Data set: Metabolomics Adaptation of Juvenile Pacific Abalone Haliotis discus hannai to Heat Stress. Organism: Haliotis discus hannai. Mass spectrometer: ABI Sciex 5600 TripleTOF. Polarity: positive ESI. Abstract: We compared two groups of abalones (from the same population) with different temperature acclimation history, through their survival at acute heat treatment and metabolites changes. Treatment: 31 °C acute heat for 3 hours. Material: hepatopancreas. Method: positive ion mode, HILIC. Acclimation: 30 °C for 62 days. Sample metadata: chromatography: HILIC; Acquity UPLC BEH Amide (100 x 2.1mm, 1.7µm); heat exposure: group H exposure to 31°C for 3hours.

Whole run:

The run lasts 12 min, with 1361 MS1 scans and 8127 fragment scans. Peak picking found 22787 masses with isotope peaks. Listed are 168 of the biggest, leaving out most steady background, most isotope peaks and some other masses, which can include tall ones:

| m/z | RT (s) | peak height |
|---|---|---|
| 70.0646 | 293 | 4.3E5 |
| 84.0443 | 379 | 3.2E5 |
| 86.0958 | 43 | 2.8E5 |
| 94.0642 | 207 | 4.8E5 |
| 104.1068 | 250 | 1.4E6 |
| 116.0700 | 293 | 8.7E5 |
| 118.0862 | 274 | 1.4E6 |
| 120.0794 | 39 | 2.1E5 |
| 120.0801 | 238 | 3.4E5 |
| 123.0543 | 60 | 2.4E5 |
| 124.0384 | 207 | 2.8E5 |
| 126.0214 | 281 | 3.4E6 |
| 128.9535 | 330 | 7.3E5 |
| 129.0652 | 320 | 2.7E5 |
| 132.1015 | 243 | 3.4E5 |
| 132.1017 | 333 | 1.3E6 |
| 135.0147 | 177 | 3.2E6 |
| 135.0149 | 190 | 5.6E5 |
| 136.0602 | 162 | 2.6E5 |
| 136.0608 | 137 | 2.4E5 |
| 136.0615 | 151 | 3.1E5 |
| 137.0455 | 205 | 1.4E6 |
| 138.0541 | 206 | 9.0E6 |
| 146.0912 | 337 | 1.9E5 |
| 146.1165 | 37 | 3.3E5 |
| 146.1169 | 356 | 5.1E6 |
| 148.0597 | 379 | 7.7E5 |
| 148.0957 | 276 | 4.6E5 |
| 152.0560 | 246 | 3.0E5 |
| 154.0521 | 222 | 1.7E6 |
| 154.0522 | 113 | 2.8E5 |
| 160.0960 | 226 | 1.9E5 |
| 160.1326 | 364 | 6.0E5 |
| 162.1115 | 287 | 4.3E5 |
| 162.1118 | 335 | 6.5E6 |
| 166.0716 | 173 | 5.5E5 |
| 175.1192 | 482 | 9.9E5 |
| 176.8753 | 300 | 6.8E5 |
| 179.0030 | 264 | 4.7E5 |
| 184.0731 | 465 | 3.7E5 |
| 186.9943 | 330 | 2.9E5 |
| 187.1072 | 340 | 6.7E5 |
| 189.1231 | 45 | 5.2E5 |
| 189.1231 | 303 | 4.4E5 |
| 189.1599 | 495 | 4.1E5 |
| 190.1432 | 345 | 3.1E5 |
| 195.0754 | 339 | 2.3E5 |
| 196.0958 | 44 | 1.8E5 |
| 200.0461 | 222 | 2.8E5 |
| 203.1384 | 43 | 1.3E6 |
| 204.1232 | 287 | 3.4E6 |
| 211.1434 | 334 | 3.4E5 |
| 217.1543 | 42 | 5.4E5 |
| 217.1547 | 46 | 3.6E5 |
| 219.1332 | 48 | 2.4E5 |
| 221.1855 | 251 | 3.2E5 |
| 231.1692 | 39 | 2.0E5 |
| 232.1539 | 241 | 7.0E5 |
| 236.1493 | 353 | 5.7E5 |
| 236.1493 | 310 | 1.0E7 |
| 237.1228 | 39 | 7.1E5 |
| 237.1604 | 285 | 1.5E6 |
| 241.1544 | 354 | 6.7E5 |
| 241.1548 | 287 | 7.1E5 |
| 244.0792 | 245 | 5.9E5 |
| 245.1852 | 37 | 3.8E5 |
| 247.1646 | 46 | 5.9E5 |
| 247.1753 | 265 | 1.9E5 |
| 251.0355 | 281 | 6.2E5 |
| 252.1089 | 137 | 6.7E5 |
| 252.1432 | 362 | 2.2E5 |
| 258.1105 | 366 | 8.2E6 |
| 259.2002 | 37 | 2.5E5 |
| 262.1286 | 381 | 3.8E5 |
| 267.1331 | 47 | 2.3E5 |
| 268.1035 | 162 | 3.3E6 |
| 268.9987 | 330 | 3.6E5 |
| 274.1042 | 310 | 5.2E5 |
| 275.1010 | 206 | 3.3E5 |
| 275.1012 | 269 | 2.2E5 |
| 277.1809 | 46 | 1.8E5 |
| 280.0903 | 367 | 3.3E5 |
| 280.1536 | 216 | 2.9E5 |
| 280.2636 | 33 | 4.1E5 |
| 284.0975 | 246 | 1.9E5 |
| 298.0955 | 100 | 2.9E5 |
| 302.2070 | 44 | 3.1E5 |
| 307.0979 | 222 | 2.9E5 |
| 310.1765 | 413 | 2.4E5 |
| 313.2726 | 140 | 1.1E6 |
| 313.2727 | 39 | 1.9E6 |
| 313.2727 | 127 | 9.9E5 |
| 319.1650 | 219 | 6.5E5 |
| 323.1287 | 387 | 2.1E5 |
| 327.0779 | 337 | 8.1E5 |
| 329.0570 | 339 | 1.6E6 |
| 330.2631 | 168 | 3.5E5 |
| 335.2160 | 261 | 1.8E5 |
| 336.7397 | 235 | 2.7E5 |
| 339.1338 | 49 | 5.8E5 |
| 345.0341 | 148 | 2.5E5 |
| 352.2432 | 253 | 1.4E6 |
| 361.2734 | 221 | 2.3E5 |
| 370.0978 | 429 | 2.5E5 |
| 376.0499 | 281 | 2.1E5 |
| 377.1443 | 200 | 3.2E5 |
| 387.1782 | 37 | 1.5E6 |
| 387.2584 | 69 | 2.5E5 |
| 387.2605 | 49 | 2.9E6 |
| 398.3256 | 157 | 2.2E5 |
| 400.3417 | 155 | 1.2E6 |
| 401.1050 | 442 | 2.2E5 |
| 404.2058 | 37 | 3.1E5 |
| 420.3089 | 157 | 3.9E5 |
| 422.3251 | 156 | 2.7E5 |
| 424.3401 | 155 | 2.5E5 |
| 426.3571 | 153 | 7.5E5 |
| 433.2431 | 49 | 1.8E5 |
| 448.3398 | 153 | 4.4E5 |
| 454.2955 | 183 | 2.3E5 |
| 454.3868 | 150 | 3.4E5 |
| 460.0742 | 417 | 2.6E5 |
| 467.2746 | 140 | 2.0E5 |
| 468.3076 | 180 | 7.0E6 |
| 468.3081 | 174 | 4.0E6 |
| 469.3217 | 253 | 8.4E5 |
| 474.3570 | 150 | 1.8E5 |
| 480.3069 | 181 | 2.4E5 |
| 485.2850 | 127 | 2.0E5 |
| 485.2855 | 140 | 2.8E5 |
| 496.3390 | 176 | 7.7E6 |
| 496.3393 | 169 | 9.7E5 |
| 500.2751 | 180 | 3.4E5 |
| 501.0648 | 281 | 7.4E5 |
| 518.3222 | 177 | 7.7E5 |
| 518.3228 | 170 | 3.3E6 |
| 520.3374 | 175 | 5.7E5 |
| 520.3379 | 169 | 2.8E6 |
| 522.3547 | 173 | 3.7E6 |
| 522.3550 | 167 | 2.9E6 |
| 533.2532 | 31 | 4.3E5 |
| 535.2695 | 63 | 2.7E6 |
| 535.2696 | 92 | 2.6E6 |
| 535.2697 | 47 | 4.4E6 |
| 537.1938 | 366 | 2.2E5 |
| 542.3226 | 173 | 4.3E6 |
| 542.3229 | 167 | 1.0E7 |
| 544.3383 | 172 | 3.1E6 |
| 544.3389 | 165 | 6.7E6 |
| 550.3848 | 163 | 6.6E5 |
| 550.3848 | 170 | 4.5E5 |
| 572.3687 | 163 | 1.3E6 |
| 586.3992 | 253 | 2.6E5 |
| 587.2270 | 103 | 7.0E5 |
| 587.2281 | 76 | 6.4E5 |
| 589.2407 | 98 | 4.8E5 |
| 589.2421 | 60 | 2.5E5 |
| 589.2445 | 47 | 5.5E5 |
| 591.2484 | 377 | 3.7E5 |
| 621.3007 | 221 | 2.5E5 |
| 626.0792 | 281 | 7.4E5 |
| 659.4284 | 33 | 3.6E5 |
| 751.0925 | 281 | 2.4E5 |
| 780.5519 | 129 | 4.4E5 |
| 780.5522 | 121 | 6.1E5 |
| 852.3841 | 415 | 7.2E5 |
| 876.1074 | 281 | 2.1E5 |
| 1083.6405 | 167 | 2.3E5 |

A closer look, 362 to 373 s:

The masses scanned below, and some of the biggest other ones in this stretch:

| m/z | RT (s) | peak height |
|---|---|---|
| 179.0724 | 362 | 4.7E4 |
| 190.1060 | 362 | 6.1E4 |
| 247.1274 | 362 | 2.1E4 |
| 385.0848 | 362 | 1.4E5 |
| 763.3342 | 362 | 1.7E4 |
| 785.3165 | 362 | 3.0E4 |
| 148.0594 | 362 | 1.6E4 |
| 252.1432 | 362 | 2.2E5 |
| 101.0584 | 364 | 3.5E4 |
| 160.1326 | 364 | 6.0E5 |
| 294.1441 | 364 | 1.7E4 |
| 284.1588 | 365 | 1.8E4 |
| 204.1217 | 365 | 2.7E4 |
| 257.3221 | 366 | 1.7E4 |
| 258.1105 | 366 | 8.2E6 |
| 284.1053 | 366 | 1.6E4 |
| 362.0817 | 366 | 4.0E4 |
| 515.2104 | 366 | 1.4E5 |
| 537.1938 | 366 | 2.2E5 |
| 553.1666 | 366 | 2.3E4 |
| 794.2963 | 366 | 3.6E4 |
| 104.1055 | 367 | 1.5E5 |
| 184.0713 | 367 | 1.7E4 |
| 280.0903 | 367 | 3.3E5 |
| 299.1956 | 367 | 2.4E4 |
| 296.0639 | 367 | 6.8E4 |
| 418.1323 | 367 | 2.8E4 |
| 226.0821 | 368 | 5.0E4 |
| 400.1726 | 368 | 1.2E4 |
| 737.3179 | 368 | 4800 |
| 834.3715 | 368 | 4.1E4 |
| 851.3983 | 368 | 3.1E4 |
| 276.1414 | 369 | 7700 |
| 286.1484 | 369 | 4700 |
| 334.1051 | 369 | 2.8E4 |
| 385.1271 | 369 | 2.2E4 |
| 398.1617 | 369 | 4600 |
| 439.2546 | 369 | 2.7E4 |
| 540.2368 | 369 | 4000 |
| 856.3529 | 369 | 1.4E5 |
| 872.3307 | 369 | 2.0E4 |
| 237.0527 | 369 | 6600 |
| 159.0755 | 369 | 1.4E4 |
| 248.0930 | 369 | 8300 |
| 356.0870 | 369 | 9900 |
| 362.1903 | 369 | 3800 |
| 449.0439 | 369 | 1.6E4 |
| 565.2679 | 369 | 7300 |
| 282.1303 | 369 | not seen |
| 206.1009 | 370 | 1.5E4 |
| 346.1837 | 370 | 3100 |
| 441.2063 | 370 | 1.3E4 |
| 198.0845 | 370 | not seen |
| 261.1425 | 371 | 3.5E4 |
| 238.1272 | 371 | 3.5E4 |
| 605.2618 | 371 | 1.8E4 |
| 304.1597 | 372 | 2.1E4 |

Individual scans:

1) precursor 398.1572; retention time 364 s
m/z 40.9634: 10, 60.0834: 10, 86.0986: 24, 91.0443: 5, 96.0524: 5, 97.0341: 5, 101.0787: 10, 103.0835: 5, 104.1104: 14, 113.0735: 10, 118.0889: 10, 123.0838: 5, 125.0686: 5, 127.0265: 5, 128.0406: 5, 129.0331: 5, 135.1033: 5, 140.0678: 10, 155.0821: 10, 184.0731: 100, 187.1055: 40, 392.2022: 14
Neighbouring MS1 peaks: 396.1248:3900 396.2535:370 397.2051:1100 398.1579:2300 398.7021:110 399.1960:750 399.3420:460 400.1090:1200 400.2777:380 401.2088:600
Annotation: By mass alone: 86.0986 C5H12N+. Candidate ion formulas, none certain: C14H28N3O8S+, score 0.16.

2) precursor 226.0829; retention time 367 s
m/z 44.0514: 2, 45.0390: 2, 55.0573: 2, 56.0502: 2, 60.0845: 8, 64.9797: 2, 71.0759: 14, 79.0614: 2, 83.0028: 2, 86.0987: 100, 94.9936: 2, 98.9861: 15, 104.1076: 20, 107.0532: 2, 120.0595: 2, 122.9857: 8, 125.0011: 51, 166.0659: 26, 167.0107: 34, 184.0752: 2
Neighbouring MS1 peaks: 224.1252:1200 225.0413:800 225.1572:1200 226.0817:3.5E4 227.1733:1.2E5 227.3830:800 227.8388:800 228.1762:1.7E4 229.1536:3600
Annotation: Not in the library, but it fragments like Phosphocholine (C[N+](C)(C)CCOP(=O)([O-])O) offset by +42.0106 = +C2H2O. Ion C7H17NO5P+, neutral C7H16NO5P. Suggests an acetyl group added. Treat the relationship as a lead only.
Assigned peaks:
  44.0514: C2H6N+
  56.0502: C3H6N+
  86.0987: C5H12N+
  98.9861: H4O4P+
  104.1076: C5H14NO+
  122.9857: C2H4O4P+
  125.0011: C2H6O4P+
  167.0107: C4H8O5P+

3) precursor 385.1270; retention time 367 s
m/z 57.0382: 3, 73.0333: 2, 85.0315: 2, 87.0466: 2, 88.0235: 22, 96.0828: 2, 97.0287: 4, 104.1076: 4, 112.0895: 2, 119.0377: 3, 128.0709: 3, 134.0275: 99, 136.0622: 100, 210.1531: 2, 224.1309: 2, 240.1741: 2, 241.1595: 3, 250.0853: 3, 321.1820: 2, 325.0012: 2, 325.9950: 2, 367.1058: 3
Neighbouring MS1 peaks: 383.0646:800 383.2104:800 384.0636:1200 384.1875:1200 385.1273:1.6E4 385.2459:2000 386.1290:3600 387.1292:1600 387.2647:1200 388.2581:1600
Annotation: S-adenosylhomocysteine, Nc1ncnc2c1ncn2C1OC(CSCCC(N)C(=O)O)C(O)C1O; C14H20N6O5S, [M+H]+. No standard was run. Class: 5'-deoxyribonucleosides.
Assigned peaks:
  88.0235: C3H6NS+
  134.0275: C4H8NO2S+ (*SCCC(N)C(=O)O)
Candidates for C14H20N6O5S [M+H]+, with the chance of each:
  90% S-adenosylhomocysteine, Nc1ncnc2c1ncn2C1OC(CSCCC(N)C(=O)O)C(O)C1O
  10% not listed

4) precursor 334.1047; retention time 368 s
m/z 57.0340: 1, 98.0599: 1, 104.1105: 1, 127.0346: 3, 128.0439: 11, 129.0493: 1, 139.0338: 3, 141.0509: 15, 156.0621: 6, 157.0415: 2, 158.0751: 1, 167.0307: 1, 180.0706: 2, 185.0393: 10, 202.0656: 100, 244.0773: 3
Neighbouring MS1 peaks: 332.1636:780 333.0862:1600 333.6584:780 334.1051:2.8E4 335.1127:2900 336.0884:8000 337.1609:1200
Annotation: Mass differences fit C5H8O4 to 202.0656. Candidate ion formulas, none certain: C12H20N3O6S+, score 0.20.

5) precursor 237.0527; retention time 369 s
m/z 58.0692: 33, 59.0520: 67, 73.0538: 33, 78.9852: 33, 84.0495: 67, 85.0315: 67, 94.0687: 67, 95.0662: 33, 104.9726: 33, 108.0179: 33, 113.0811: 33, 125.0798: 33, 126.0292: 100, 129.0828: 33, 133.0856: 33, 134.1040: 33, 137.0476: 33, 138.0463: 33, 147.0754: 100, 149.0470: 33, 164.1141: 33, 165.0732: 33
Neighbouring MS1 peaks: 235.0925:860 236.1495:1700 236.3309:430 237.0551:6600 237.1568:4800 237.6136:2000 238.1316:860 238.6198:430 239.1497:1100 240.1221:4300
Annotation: Composition C7H13N2O5S+; not identified further. This ion alone may not settle the call. Much of the strong signal is not assigned to this ion.

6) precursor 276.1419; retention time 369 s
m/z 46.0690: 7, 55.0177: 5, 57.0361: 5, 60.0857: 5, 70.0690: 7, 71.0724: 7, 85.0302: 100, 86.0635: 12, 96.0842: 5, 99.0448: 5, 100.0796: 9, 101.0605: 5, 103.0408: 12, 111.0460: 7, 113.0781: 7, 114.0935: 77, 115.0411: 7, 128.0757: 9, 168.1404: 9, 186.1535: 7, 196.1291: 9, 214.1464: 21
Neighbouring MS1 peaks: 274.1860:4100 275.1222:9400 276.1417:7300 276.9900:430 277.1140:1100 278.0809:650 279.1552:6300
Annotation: Ion formula probably C12H22NO6+.
Assigned peaks:
  55.0177: C3H3O+
  85.0302: C4H5O2+
  99.0448: C5H7O2+
  101.0605: C5H9O2+
  103.0408: C4H7O3+
  111.0460: C6H7O2+
  114.0935: C6H12NO+
  115.0411: C5H7O3+
  168.1404: C10H18NO+
  214.1464: C11H20NO3+

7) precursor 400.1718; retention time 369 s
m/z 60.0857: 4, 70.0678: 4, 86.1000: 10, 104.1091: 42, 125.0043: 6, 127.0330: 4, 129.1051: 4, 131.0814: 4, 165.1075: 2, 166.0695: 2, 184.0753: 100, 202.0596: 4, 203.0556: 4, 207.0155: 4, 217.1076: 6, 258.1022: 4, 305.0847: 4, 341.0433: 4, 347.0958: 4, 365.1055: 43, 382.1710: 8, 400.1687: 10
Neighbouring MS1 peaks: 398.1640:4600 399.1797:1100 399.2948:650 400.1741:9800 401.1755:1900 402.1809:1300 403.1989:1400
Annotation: A weak lead: LPC 7:1;O2, C15H30NO9P, [M+H]+.
Assigned peaks:
  104.1091: C5H14NO+
  184.0753: C5H15NO4P+
  217.1076: C10H17O5+

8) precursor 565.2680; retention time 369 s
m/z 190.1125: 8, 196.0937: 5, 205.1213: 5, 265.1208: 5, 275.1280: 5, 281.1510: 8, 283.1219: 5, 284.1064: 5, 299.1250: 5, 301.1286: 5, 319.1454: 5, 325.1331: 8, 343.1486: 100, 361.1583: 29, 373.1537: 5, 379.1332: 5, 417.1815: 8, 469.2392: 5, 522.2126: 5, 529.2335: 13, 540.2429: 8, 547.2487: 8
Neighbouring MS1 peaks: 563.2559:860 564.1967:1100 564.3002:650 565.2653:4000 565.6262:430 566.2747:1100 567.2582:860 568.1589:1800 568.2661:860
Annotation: Candidate ion formulas, none certain: C23H41N4O12+, score 0.09.

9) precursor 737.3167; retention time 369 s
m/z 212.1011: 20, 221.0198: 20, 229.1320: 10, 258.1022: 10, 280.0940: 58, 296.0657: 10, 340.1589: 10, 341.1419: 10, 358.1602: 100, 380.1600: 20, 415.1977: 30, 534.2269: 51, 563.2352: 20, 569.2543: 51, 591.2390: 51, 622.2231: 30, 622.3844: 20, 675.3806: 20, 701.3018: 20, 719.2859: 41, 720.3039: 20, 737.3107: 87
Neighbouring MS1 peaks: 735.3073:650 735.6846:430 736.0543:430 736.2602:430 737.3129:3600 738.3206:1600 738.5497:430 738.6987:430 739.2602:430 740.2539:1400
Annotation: Mass differences fit NH3 to 720.3039, 2 H2O to 701.3018.

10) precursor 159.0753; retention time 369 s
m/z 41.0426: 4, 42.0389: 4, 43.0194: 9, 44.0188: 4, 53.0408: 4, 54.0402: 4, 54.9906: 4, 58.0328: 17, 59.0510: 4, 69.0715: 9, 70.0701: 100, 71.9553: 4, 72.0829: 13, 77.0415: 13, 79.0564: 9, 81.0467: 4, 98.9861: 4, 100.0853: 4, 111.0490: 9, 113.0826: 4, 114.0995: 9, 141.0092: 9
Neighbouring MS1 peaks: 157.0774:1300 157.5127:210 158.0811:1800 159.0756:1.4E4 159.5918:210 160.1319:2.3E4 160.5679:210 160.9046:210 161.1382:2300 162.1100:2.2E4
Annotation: No confident match or formula.

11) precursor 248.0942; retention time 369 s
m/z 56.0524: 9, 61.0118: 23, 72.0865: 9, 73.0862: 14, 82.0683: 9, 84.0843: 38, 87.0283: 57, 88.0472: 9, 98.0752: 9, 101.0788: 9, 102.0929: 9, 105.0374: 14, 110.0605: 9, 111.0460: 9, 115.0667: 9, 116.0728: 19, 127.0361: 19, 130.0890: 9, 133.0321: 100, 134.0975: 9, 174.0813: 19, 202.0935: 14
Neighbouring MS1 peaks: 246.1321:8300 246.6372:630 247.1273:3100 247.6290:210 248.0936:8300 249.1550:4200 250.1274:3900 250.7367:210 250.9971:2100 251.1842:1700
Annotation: By mass alone: 116.0728 C5H10NO2+, 111.0460 C6H7O2+.

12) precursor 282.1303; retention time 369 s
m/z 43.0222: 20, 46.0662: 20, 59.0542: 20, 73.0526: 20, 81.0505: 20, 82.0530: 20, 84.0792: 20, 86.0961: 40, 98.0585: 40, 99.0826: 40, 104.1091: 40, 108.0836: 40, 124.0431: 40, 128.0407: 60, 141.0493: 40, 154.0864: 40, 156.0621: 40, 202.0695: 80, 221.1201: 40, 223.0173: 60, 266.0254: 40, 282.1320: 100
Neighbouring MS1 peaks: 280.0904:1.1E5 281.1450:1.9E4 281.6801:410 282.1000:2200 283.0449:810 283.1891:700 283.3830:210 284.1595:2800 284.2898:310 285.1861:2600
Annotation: By mass alone: 104.1091 C5H14NO+, 99.0826 C6H11O+, 86.0961 C5H12N+, 46.0662 C2H8N+. Often a marker: 104.1091 (choline), 86.0961 (leucine or isoleucine immonium); isomers are possible.

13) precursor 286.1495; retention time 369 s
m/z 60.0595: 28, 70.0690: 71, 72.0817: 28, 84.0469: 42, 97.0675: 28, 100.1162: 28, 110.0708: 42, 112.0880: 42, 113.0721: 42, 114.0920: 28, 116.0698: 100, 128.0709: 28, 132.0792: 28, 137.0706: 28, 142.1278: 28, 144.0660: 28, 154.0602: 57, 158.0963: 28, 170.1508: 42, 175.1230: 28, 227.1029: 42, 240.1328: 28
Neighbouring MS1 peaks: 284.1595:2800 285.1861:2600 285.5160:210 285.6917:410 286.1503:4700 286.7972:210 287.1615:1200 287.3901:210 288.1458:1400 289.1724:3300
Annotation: Ion formula probably C11H20N5O4+. This spectrum alone may not be enough to confirm it.

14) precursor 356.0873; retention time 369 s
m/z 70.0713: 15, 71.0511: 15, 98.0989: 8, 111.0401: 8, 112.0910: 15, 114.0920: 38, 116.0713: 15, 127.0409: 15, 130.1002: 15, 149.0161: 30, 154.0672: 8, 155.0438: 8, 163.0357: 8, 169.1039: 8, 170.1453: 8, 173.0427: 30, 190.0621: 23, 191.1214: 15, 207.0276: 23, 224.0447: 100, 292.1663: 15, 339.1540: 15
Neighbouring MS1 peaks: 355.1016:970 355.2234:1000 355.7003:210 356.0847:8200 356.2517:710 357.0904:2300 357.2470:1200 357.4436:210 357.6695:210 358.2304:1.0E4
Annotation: By mass alone: 116.0713 C5H10NO2+, 71.0511 C4H7O+.

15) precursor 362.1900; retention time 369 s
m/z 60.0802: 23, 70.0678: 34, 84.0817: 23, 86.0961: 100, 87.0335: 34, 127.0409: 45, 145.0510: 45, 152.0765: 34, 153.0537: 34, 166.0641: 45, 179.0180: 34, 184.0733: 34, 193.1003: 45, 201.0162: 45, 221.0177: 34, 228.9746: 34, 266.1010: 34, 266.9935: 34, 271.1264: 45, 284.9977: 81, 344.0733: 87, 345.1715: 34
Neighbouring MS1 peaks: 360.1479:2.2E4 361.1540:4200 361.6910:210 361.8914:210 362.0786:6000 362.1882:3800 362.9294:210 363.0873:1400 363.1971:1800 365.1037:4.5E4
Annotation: By mass alone: 86.0961 C5H12N+, 84.0817 C5H10N+, 60.0802 C3H10N+. Often a marker: 84.0817 (lysine or pipecolate immonium); isomers are possible. The spectrum may be mixed.

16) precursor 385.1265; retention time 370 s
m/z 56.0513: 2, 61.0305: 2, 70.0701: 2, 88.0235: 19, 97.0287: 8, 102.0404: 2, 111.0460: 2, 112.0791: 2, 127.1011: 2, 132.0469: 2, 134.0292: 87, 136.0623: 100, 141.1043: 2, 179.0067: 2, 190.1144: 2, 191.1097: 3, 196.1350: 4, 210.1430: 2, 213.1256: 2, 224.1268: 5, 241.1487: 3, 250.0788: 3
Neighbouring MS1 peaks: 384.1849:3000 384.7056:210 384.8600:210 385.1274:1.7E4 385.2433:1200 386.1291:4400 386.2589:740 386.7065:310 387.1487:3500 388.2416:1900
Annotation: Putatively S-adenosylhomocysteine (C14H20N6O5S, [M+H]+): C1(CSCCC(N)C(=O)O)OC(n2cnc3c(N)ncnc32)C(O)C1O. Class: Nucleosides, nucleotides, and analogues > 5-deoxyribonucleosides.
Assigned peaks:
  88.0235: C3H6NS+
  97.0287: C5H5O2+
  134.0292: C4H8NO2S+ (*SCCC(N)C(=O)O)

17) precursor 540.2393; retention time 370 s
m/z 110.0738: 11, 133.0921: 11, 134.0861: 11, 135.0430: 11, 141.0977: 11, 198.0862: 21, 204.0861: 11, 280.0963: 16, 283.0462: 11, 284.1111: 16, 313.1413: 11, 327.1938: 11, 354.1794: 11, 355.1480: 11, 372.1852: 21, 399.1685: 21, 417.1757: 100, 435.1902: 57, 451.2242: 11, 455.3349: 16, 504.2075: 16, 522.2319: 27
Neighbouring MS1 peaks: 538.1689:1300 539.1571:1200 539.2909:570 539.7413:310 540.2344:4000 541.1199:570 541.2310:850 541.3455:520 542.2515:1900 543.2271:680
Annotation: Mass differences fit H2O to 522.2319.

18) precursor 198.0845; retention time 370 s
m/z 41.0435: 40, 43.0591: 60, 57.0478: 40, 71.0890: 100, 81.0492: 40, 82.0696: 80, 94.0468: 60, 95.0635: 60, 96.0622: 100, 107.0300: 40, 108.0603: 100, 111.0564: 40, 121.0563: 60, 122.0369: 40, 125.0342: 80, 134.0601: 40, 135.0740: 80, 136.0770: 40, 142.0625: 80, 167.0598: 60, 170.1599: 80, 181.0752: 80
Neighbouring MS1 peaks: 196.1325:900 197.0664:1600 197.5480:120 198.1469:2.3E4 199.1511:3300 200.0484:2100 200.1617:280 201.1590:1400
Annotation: Not annotated.

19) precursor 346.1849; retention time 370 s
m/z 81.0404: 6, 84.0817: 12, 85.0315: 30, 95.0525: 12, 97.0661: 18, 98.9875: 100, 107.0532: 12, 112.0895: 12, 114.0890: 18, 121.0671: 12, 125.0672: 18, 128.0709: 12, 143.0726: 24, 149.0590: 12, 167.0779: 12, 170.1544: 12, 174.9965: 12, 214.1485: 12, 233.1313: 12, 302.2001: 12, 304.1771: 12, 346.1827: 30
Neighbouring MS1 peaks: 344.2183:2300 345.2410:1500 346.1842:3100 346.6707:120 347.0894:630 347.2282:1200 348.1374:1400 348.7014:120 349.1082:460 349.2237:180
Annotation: Mass differences fit C2H2O to 304.1771, CO2 to 302.2001, C6H8O6 to 170.1544. By mass alone: 84.0817 C5H10N+.

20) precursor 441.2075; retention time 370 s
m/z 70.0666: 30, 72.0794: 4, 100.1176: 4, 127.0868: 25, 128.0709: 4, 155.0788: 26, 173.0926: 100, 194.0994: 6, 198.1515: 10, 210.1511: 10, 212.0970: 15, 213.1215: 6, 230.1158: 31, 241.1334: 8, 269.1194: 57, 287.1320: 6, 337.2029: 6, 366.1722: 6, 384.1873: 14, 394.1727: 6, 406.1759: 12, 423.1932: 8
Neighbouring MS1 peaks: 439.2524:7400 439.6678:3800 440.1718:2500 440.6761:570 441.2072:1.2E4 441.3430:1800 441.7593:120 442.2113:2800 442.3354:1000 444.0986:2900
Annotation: Mass differences fit H2O + NH3 to 406.1759. By mass alone: 70.0666 C4H8N+. Often a marker: 70.0666 (proline immonium); isomers are possible.

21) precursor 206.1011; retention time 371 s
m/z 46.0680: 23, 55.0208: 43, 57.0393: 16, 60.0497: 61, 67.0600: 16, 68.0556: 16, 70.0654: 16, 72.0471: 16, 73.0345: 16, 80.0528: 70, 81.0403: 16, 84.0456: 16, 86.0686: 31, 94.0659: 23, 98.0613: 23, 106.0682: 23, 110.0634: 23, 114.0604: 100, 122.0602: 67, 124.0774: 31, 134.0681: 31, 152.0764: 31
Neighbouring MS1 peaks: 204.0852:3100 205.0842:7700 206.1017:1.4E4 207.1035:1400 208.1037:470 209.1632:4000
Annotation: Ion formula probably C8H16NO5+. This spectrum alone may not be enough to confirm it. Much of the strong signal is not assigned to this ion.

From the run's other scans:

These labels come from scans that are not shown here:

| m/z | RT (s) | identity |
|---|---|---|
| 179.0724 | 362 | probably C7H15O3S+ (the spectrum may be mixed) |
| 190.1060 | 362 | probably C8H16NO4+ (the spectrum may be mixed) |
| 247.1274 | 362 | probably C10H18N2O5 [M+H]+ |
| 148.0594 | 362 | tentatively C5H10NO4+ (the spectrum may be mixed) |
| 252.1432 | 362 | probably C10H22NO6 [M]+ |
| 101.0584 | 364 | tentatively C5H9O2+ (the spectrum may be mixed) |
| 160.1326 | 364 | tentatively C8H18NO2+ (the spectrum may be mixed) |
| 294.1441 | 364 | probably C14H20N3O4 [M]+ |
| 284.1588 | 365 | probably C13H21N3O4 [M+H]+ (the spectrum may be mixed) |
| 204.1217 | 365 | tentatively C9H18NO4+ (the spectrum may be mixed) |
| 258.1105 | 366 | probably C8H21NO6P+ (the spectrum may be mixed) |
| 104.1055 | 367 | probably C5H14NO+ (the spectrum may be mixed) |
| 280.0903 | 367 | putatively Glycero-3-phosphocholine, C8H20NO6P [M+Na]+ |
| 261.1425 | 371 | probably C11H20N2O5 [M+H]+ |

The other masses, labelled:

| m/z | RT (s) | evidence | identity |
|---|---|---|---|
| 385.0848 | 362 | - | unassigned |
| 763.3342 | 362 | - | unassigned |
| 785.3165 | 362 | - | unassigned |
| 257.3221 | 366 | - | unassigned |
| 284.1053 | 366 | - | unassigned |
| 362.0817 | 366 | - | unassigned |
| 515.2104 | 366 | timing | probably [2M+H]+ of the molecule that gives 280.0903 (putatively Glycero-3-phosphocholine) |
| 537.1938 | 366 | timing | probably [2M+Na]+ of the molecule that gives 280.0903 (putatively Glycero-3-phosphocholine) |
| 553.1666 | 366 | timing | probably [2M+K]+ of the molecule that gives 280.0903 (putatively Glycero-3-phosphocholine) |
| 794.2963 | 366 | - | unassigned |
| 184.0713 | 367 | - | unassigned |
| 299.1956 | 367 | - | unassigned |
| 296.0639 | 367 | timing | probably [M+K]+ of the molecule that gives 280.0903 (putatively Glycero-3-phosphocholine) |
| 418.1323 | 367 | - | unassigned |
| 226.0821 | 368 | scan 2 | C7H17NO5P+ |
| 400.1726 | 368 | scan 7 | tentatively LPC 7:1;O2, C15H30NO9P [M+H]+ |
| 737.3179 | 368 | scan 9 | unassigned |
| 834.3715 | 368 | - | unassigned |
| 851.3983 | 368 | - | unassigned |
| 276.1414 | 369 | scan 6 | tentatively C12H22NO6+ |
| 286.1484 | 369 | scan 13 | tentatively C11H20N5O4+ |
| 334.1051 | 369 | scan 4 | unassigned |
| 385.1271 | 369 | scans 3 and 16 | S-adenosylhomocysteine, C14H20N6O5S [M+H]+ |
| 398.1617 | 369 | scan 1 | unassigned |
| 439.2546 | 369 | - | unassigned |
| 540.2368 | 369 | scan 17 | unassigned |
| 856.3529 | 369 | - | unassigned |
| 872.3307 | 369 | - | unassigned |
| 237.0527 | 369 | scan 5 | probably C7H13N2O5S+ (the spectrum may be mixed) |
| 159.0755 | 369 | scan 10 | unassigned |
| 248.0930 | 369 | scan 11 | unassigned |
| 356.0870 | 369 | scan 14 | unassigned |
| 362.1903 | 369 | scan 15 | unassigned |
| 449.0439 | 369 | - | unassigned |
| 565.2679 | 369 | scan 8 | unassigned |
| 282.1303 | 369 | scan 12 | unassigned |
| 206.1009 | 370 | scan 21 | tentatively C8H16NO5+ (the spectrum may be mixed) |
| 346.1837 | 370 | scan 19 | unassigned |
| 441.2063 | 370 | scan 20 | unassigned |
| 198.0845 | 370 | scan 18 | unassigned |
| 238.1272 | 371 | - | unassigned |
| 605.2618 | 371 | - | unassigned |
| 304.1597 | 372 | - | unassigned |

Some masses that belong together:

- At 367 s, 5 masses probably come from one molecule, putatively Glycero-3-phosphocholine (C8H20NO6P): 280.0903 [M+Na]+, 296.0639 [M+K]+, 515.2104 [2M+H]+, 537.1938 [2M+Na]+ and 553.1666 [2M+K]+.